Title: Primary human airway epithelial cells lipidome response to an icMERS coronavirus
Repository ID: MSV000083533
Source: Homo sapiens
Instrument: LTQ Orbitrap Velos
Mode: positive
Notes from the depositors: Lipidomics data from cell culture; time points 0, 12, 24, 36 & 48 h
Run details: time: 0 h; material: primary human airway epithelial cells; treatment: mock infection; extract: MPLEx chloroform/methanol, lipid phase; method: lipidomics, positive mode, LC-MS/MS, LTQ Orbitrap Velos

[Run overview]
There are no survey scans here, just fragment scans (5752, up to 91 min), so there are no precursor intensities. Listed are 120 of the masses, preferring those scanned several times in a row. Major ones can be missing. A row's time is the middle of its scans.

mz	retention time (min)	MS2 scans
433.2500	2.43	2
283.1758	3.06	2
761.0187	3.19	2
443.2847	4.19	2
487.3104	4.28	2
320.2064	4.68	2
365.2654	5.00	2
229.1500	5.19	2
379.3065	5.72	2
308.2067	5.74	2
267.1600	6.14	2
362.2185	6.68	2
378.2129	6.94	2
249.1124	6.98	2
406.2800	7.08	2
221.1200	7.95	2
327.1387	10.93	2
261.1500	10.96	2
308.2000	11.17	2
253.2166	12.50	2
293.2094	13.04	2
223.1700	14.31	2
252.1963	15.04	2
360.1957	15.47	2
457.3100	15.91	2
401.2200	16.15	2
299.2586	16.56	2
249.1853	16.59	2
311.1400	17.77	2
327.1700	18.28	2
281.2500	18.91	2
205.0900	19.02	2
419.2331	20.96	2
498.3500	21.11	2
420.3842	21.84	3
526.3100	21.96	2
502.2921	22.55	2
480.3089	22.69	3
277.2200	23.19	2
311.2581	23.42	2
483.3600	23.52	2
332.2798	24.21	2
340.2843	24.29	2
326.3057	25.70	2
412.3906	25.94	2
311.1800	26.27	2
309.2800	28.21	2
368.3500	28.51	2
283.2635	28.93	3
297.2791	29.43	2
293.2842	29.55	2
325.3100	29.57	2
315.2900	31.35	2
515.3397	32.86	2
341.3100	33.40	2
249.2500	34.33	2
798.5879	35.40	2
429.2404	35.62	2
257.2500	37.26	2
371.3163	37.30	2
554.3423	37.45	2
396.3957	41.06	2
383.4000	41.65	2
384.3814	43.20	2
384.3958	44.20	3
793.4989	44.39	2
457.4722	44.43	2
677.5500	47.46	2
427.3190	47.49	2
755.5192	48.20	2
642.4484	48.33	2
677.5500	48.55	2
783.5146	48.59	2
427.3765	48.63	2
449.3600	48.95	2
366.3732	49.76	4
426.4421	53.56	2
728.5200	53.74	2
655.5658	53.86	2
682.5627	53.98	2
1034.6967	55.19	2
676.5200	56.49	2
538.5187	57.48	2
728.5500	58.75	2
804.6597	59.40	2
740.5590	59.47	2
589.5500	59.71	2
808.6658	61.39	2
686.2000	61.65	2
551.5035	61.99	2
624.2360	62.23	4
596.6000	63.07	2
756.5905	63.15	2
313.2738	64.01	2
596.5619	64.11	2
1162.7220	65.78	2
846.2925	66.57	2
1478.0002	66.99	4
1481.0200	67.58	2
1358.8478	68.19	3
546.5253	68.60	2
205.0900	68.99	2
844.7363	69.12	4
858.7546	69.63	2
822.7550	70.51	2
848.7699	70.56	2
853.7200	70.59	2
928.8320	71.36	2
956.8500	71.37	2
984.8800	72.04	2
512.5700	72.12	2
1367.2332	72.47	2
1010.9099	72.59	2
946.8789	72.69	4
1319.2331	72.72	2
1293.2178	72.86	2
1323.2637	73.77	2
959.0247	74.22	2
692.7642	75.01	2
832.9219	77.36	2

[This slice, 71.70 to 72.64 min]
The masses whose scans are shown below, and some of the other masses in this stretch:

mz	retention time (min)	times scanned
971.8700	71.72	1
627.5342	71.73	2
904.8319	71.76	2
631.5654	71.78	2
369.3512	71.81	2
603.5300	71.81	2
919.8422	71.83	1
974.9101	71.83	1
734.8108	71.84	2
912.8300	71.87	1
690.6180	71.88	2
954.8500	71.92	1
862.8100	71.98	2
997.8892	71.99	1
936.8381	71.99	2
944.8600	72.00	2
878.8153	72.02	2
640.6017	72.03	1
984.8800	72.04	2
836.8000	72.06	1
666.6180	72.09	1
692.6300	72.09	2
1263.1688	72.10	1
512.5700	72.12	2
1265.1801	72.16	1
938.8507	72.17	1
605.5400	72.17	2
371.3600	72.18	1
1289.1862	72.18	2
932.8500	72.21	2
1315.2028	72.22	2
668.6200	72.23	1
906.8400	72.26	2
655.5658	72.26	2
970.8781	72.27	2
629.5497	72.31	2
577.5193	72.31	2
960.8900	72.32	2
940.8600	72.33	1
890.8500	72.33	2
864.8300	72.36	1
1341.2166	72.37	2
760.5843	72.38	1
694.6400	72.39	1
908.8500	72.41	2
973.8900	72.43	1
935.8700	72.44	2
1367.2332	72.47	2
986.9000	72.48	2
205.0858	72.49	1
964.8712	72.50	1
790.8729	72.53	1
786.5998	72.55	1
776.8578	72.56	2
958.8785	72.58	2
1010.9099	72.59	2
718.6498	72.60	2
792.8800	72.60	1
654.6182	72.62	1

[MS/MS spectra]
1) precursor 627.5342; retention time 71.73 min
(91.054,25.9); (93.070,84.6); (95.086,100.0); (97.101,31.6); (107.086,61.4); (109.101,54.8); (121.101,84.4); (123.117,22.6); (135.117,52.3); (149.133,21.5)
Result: Ion C41H71O4+, likely [M+H-H2O]+ of C41H72O5; structure open. Likely class: Glycerolipids.
Assigned peaks:
m/z 91.054 C7H7+
m/z 93.070 C7H9+
m/z 95.086 C7H11+
m/z 97.101 C7H13+
m/z 107.086 C8H11+
m/z 109.101 C8H13+
m/z 121.101 C9H13+
m/z 123.117 C9H15+
m/z 135.117 C10H15+
m/z 149.133 C11H17+

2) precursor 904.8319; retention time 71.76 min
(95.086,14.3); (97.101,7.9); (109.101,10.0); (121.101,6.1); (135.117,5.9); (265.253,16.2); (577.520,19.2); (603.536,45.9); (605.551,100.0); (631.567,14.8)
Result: triacylglycerol; TG 54:2; C57H106O6; [M+NH4]+.
Assigned peaks:
m/z 95.086 C7H11+
m/z 97.101 C7H13+
m/z 109.101 C8H13+
m/z 121.101 C9H13+
m/z 135.117 C10H15+
m/z 265.253 C18H33O+
m/z 577.520 C37H69O4+
m/z 603.536 C39H71O4+
m/z 605.551 C39H73O4+
m/z 631.567 C41H75O4+

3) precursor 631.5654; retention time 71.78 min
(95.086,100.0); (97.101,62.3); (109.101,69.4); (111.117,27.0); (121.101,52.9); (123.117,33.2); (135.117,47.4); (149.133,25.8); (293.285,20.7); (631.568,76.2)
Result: Composition C41H75O4+; not identified further. Likely class: Glycerolipids.
Assigned peaks:
m/z 95.086 C7H11+
m/z 97.101 C7H13+
m/z 109.101 C8H13+
m/z 111.117 C8H15+
m/z 121.101 C9H13+
m/z 123.117 C9H15+
m/z 135.117 C10H15+
m/z 149.133 C11H17+
m/z 293.285 C20H37O+
m/z 631.568 C41H75O4+ (precursor)

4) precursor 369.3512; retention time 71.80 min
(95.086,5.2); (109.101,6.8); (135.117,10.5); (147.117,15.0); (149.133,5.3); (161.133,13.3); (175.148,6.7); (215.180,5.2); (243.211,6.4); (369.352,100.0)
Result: Composition C27H45+; not identified further. Likely class: Steroids and steroid derivatives.
Assigned peaks:
m/z 95.086 C7H11+
m/z 109.101 C8H13+
m/z 135.117 C10H15+
m/z 147.117 C11H15+
m/z 149.133 C11H17+
m/z 161.133 C12H17+
m/z 175.148 C13H19+
m/z 215.180 C16H23+
m/z 243.211 C18H27+
m/z 369.352 C27H45+ (precursor)

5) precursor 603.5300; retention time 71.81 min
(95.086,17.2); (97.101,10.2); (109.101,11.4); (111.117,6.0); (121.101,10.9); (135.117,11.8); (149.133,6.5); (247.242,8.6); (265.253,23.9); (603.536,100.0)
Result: Ion C39H71O4+, likely [M+H-H2O]+ of C39H72O5; structure open. Likely class: Glycerolipids.
Assigned peaks:
m/z 95.086 C7H11+
m/z 97.101 C7H13+
m/z 109.101 C8H13+
m/z 111.117 C8H15+
m/z 121.101 C9H13+
m/z 135.117 C10H15+
m/z 149.133 C11H17+
m/z 247.242 C18H31+
m/z 265.253 C18H33O+
m/z 603.536 C39H71O4+ (precursor)

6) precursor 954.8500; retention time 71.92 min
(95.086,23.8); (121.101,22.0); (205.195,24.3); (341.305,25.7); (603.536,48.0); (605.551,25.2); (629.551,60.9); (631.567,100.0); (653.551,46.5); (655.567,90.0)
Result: [M+NH4]+ of TG 58:5, C61H108O6 (rule-based lipid annotation).
Assigned peaks:
m/z 95.086 C7H11+
m/z 121.101 C9H13+
m/z 205.195 C15H25+
m/z 341.305 C21H41O3+
m/z 603.536 C39H71O4+
m/z 605.551 C39H73O4+
m/z 629.551 C41H73O4+
m/z 631.567 C41H75O4+
m/z 653.551 C43H73O4+
m/z 655.567 C43H75O4+

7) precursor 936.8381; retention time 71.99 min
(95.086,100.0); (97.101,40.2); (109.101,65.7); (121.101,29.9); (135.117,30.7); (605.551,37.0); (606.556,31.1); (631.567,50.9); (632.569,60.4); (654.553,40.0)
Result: Composition C61H110NO5+; not identified further. Another ion of the same compound would help confirm this.
Assigned peaks:
m/z 95.086 C7H11+
m/z 97.101 C7H13+
m/z 109.101 C8H13+
m/z 121.101 C9H13+
m/z 135.117 C10H15+
m/z 605.551 C39H73O4+
m/z 631.567 C41H75O4+

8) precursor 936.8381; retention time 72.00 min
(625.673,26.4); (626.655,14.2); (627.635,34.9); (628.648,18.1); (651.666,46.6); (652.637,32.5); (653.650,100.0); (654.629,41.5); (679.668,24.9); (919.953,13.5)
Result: Tentative composition C61H110NO5+.
Assigned peaks:
m/z 627.635 C43H81NO+•
m/z 651.666 C43H87O3+
m/z 653.650 C45H83NO+•
m/z 654.629 C45H82O2+•

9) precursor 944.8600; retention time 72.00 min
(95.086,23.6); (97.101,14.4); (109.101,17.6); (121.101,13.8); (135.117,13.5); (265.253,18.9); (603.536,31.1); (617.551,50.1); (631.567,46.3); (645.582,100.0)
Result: Level 3: TG 57:3 | C60H110O6 | [M+NH4]+.
Assigned peaks:
m/z 95.086 C7H11+
m/z 97.101 C7H13+
m/z 109.101 C8H13+
m/z 121.101 C9H13+
m/z 135.117 C10H15+
m/z 265.253 C18H33O+
m/z 603.536 C39H71O4+
m/z 617.551 C40H73O4+
m/z 631.567 C41H75O4+
m/z 645.582 C42H77O4+

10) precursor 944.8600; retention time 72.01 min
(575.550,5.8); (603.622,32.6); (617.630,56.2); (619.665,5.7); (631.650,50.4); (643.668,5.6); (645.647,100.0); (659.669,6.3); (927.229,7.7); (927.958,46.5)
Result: Composition C60H114NO6+; not identified further. A better scan would help confirm this.

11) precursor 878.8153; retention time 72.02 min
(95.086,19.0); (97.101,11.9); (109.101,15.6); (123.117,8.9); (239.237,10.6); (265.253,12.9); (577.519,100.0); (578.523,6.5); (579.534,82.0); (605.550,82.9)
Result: triacylglycerol; TG 52:1; C55H104O6; [M+NH4]+.
Assigned peaks:
m/z 95.086 C7H11+
m/z 97.101 C7H13+
m/z 109.101 C8H13+
m/z 123.117 C9H15+
m/z 239.237 C16H31O+
m/z 265.253 C18H33O+
m/z 577.519 C37H69O4+
m/z 579.534 C37H71O4+
m/z 605.550 C39H73O4+

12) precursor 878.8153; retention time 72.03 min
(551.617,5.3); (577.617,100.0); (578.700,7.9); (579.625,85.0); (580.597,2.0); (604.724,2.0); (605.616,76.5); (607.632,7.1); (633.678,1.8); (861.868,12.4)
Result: Composition C55H108NO6+; not identified further. A better scan would help confirm this.

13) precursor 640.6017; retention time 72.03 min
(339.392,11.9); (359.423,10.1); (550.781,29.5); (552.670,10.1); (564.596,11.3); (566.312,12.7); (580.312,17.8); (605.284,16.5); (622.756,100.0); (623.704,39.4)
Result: Tentative composition C43H78NO2+. A better scan would help confirm this. Some main peaks are unassigned, so the spectrum may be mixed.

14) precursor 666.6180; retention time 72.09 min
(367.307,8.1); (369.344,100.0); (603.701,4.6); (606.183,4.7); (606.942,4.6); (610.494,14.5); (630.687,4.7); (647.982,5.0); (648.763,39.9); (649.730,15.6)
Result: Tentative composition C45H80NO2+. A better scan would help confirm this.

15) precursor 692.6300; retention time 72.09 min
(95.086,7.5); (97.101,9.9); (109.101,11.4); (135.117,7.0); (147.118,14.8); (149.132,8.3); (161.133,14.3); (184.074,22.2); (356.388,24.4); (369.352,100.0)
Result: Composition C47H82NO2+; not identified further. Likely class: Steroids and steroid derivatives.
Assigned peaks:
m/z 95.086 C7H11+
m/z 97.101 C7H13+
m/z 109.101 C8H13+
m/z 135.117 C10H15+
m/z 147.118 C11H15+
m/z 149.132 C11H17+
m/z 161.133 C12H17+
m/z 356.388 C23H50NO+
m/z 369.352 C27H45+

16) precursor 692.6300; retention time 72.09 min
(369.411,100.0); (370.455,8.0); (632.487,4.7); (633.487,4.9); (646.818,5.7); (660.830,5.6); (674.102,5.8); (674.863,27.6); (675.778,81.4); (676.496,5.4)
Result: Composition C47H82NO2+; not identified further. A better scan would help confirm this.

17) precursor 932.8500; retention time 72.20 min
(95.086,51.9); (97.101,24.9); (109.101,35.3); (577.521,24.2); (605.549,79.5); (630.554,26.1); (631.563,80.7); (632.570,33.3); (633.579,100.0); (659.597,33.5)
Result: Small ions: 109.101 C8H13+, 97.101 C7H13+, 95.086 C7H11+.

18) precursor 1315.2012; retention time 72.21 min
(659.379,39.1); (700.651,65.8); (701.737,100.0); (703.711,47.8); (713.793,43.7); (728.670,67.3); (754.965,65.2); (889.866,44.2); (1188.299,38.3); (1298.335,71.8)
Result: Tentative composition C90H156NO4+. Another ion of the same compound would help confirm this. Some main peaks are unassigned, so the spectrum may be mixed.

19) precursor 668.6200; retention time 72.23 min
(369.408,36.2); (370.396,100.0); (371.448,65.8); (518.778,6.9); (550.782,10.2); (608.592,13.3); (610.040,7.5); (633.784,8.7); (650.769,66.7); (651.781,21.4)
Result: Tentative composition C41H82NO5+.

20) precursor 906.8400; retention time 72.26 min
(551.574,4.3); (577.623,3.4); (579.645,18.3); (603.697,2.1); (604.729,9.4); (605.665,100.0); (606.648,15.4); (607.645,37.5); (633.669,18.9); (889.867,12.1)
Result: Tentative composition C57H110NO6+. The selected precursor is its M+2 isotope peak.

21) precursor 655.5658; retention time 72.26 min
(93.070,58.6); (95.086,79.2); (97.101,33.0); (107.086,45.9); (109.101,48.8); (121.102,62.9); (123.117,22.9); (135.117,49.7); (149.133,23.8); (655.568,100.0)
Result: Ion C43H75O4+, likely [M+H-H2O]+ of C43H76O5; structure open.
Assigned peaks:
m/z 93.070 C7H9+
m/z 95.086 C7H11+
m/z 97.101 C7H13+
m/z 107.086 C8H11+
m/z 109.101 C8H13+
m/z 121.102 C9H13+
m/z 123.117 C9H15+
m/z 135.117 C10H15+
m/z 149.133 C11H17+
m/z 655.568 C43H75O4+ (precursor)

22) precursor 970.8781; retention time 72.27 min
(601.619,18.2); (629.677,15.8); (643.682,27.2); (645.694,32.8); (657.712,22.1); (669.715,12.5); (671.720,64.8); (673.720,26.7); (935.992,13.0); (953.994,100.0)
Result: Tentative composition C62H116NO6+.

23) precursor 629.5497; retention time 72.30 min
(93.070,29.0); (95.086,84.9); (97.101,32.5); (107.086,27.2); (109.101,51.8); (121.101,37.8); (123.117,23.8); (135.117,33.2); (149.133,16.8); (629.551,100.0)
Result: Tentative composition C41H73O4+.
Assigned peaks:
m/z 93.070 C7H9+
m/z 95.086 C7H11+
m/z 97.101 C7H13+
m/z 107.086 C8H11+
m/z 109.101 C8H13+
m/z 121.101 C9H13+
m/z 123.117 C9H15+
m/z 135.117 C10H15+
m/z 149.133 C11H17+
m/z 629.551 C41H73O4+ (precursor)

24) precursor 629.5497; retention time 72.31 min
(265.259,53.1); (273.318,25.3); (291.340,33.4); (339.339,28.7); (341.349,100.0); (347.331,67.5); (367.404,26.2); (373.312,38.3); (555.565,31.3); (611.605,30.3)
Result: Tentative composition C41H73O4+.

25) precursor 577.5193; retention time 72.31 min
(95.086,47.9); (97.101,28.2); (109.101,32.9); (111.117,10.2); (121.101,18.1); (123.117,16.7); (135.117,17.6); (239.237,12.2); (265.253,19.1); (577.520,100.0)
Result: Composition C37H69O4+; not identified further. Likely class: Glycerolipids.
Assigned peaks:
m/z 95.086 C7H11+
m/z 97.101 C7H13+
m/z 109.101 C8H13+
m/z 111.117 C8H15+
m/z 121.101 C9H13+
m/z 123.117 C9H15+
m/z 135.117 C10H15+
m/z 239.237 C16H31O+
m/z 265.253 C18H33O+
m/z 577.520 C37H69O4+ (precursor)

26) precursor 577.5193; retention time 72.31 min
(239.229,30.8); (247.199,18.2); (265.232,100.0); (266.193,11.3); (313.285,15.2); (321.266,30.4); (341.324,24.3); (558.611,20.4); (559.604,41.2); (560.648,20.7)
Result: Composition C37H69O4+; not identified further. A better scan would help confirm this.

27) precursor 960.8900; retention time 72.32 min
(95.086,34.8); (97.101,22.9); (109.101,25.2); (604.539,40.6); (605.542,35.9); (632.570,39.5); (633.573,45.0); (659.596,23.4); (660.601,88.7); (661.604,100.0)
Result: Tentative composition C61H116NO6+. The selected precursor is its M+2 isotope peak.

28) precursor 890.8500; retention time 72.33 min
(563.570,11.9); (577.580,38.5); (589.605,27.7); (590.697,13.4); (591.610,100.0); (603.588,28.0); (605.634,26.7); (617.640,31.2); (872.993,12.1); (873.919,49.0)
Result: Tentative composition C57H112NO5+. A better scan would help confirm this.

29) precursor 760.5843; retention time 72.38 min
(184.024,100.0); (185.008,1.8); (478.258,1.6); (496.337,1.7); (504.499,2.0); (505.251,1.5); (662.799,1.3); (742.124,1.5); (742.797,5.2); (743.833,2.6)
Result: Likely the lipid PC 34:1 (C42H82NO8P, [M+H]+).
Assigned peaks:
m/z 184.024 C7H6NO5+

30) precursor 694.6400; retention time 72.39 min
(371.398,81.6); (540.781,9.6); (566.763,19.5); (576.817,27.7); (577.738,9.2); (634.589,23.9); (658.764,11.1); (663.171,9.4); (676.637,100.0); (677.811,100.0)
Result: Likely inorganic or metal-containing ion.

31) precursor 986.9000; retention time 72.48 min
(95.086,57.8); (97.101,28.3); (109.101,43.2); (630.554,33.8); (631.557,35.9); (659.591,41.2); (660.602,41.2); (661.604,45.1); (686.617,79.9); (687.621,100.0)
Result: Tentative composition C63H118NO6+. The selected precursor is its M+2 isotope peak.

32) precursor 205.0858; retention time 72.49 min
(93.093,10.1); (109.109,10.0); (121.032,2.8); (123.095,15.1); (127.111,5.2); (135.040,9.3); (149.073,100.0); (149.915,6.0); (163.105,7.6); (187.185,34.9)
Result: Tentative composition C12H13O3+. A better scan would help confirm this. Some main peaks are unassigned, so the spectrum may be mixed.

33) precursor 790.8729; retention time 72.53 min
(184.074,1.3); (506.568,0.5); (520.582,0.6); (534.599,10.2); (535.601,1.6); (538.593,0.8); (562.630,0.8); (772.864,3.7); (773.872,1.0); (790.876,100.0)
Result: Ion C54H112NO+, likely [M+H]+ of C54H111NO; structure open.
Candidates for C54H111NO [M+H]+, with the chance of each:
0.43 N,N-dioctadecyloctadecan-1-amine oxide, CCCCCCCCCCCCCCCCCC[N+]([O-])(CCCCCCCCCCCCCCCCCC)CCCCCCCCCCCCCCCCCC
0.57 none of these
Assigned peaks:
m/z 506.568 C35H72N+
m/z 520.582 C36H74N+
m/z 534.599 C37H76N+
m/z 538.593 C36H76NO+
m/z 562.630 C39H80N+
m/z 772.864 C54H110N+
m/z 790.876 C54H112NO+ (precursor)

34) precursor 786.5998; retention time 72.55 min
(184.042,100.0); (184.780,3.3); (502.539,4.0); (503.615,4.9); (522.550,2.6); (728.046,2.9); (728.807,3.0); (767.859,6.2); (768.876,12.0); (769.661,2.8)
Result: Tentative composition C44H85NO8P+.

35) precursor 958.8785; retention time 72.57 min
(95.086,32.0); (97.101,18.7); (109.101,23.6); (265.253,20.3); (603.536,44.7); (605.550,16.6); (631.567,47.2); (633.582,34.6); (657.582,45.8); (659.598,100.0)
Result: Level 3: TG 58:3 | C61H112O6 | [M+NH4]+.
Assigned peaks:
m/z 95.086 C7H11+
m/z 97.101 C7H13+
m/z 109.101 C8H13+
m/z 265.253 C18H33O+
m/z 603.536 C39H71O4+
m/z 605.550 C39H73O4+
m/z 631.567 C41H75O4+
m/z 633.582 C41H77O4+
m/z 657.582 C43H77O4+
m/z 659.598 C43H79O4+

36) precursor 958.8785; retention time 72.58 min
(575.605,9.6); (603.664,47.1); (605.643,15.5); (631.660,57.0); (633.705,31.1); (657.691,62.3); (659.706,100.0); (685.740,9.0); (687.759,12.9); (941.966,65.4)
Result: Composition C61H116NO6+; not identified further. Likely class: Glycerolipids.
Assigned peaks:
m/z 657.691 C46H89O+
m/z 659.706 C46H91O+

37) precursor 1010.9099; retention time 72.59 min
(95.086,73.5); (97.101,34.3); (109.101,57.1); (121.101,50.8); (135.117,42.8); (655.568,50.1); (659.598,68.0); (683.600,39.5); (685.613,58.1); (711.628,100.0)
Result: triacylglycerol; TG 62:5; C65H116O6; [M+NH4]+. Only the total of carbons and double bonds is known.
Assigned peaks:
m/z 95.086 C7H11+
m/z 97.101 C7H13+
m/z 109.101 C8H13+
m/z 121.101 C9H13+
m/z 135.117 C10H15+
m/z 655.568 C43H75O4+
m/z 659.598 C43H79O4+
m/z 683.600 C45H79O4+
m/z 685.613 C45H81O4+
m/z 711.628 C47H83O4+

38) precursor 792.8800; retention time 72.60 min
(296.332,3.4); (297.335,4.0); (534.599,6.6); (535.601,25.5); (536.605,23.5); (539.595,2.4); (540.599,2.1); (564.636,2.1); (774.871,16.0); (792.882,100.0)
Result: Tentative composition C54H112NO+. The selected precursor is its M+2 isotope peak.

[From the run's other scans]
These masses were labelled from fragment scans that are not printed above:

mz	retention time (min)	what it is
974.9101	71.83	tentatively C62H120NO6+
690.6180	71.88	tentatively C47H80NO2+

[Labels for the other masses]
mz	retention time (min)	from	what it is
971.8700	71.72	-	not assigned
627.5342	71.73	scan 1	probably C41H72O5 [M+H-H2O]+
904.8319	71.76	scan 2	TG 54:2, C57H106O6 [M+NH4]+
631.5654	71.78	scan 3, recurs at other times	C41H75O4+ (perhaps background, or a peak's tail)
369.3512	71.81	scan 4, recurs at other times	C27H45+ (perhaps background, or a peak's tail)
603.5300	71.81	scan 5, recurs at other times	probably C39H72O5 [M+H-H2O]+ (perhaps background, or a peak's tail)
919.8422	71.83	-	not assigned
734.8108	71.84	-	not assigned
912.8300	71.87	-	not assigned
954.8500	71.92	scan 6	TG 58:5, C61H108O6 [M+NH4]+
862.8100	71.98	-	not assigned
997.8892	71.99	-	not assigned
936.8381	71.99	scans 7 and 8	probably C61H110NO5+
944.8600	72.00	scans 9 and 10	TG 57:3, C60H110O6 [M+NH4]+
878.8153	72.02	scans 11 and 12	TG 52:1, C55H104O6 [M+NH4]+
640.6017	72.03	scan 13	tentatively C43H78NO2+ (the spectrum may be mixed)
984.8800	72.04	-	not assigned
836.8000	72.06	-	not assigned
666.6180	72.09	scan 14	tentatively C45H80NO2+
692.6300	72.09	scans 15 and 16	C47H82NO2+
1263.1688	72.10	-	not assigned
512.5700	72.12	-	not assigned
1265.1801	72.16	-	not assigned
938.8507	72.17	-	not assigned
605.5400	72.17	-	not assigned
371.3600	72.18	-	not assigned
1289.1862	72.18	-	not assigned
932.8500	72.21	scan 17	not assigned
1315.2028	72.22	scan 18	tentatively C90H156NO4+ (the spectrum may be mixed)
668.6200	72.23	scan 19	tentatively C41H82NO5+
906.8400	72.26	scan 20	perhaps an isotope peak of C57H110NO6+
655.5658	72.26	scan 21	probably C43H76O5 [M+H-H2O]+
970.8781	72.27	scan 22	tentatively C62H116NO6+
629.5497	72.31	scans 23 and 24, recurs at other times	tentatively C41H73O4+ (perhaps background, or a peak's tail)
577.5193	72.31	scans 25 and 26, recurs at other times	C37H69O4+ (perhaps background, or a peak's tail)
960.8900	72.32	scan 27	perhaps an isotope peak of C61H116NO6+
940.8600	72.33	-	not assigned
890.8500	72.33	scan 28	tentatively C57H112NO5+
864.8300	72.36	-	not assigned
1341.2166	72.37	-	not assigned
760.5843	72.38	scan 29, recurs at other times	likely PC 34:1, C42H82NO8P [M+H]+ (perhaps background, or a peak's tail)
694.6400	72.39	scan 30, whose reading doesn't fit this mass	not assigned
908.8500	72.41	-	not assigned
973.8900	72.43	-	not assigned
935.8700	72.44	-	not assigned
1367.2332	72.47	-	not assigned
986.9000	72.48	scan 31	perhaps an isotope peak of C63H118NO6+
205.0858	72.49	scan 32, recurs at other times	tentatively C12H13O3+ (the spectrum may be mixed) (perhaps background, or a peak's tail)
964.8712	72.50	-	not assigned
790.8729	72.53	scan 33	probably C54H111NO [M+H]+
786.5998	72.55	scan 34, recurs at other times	tentatively C44H85NO8P+ (perhaps background, or a peak's tail)
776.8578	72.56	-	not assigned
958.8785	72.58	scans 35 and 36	TG 58:3, C61H112O6 [M+NH4]+
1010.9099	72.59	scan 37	TG 62:5, C65H116O6 [M+NH4]+
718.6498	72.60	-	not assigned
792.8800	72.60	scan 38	perhaps an isotope peak of C54H112NO+
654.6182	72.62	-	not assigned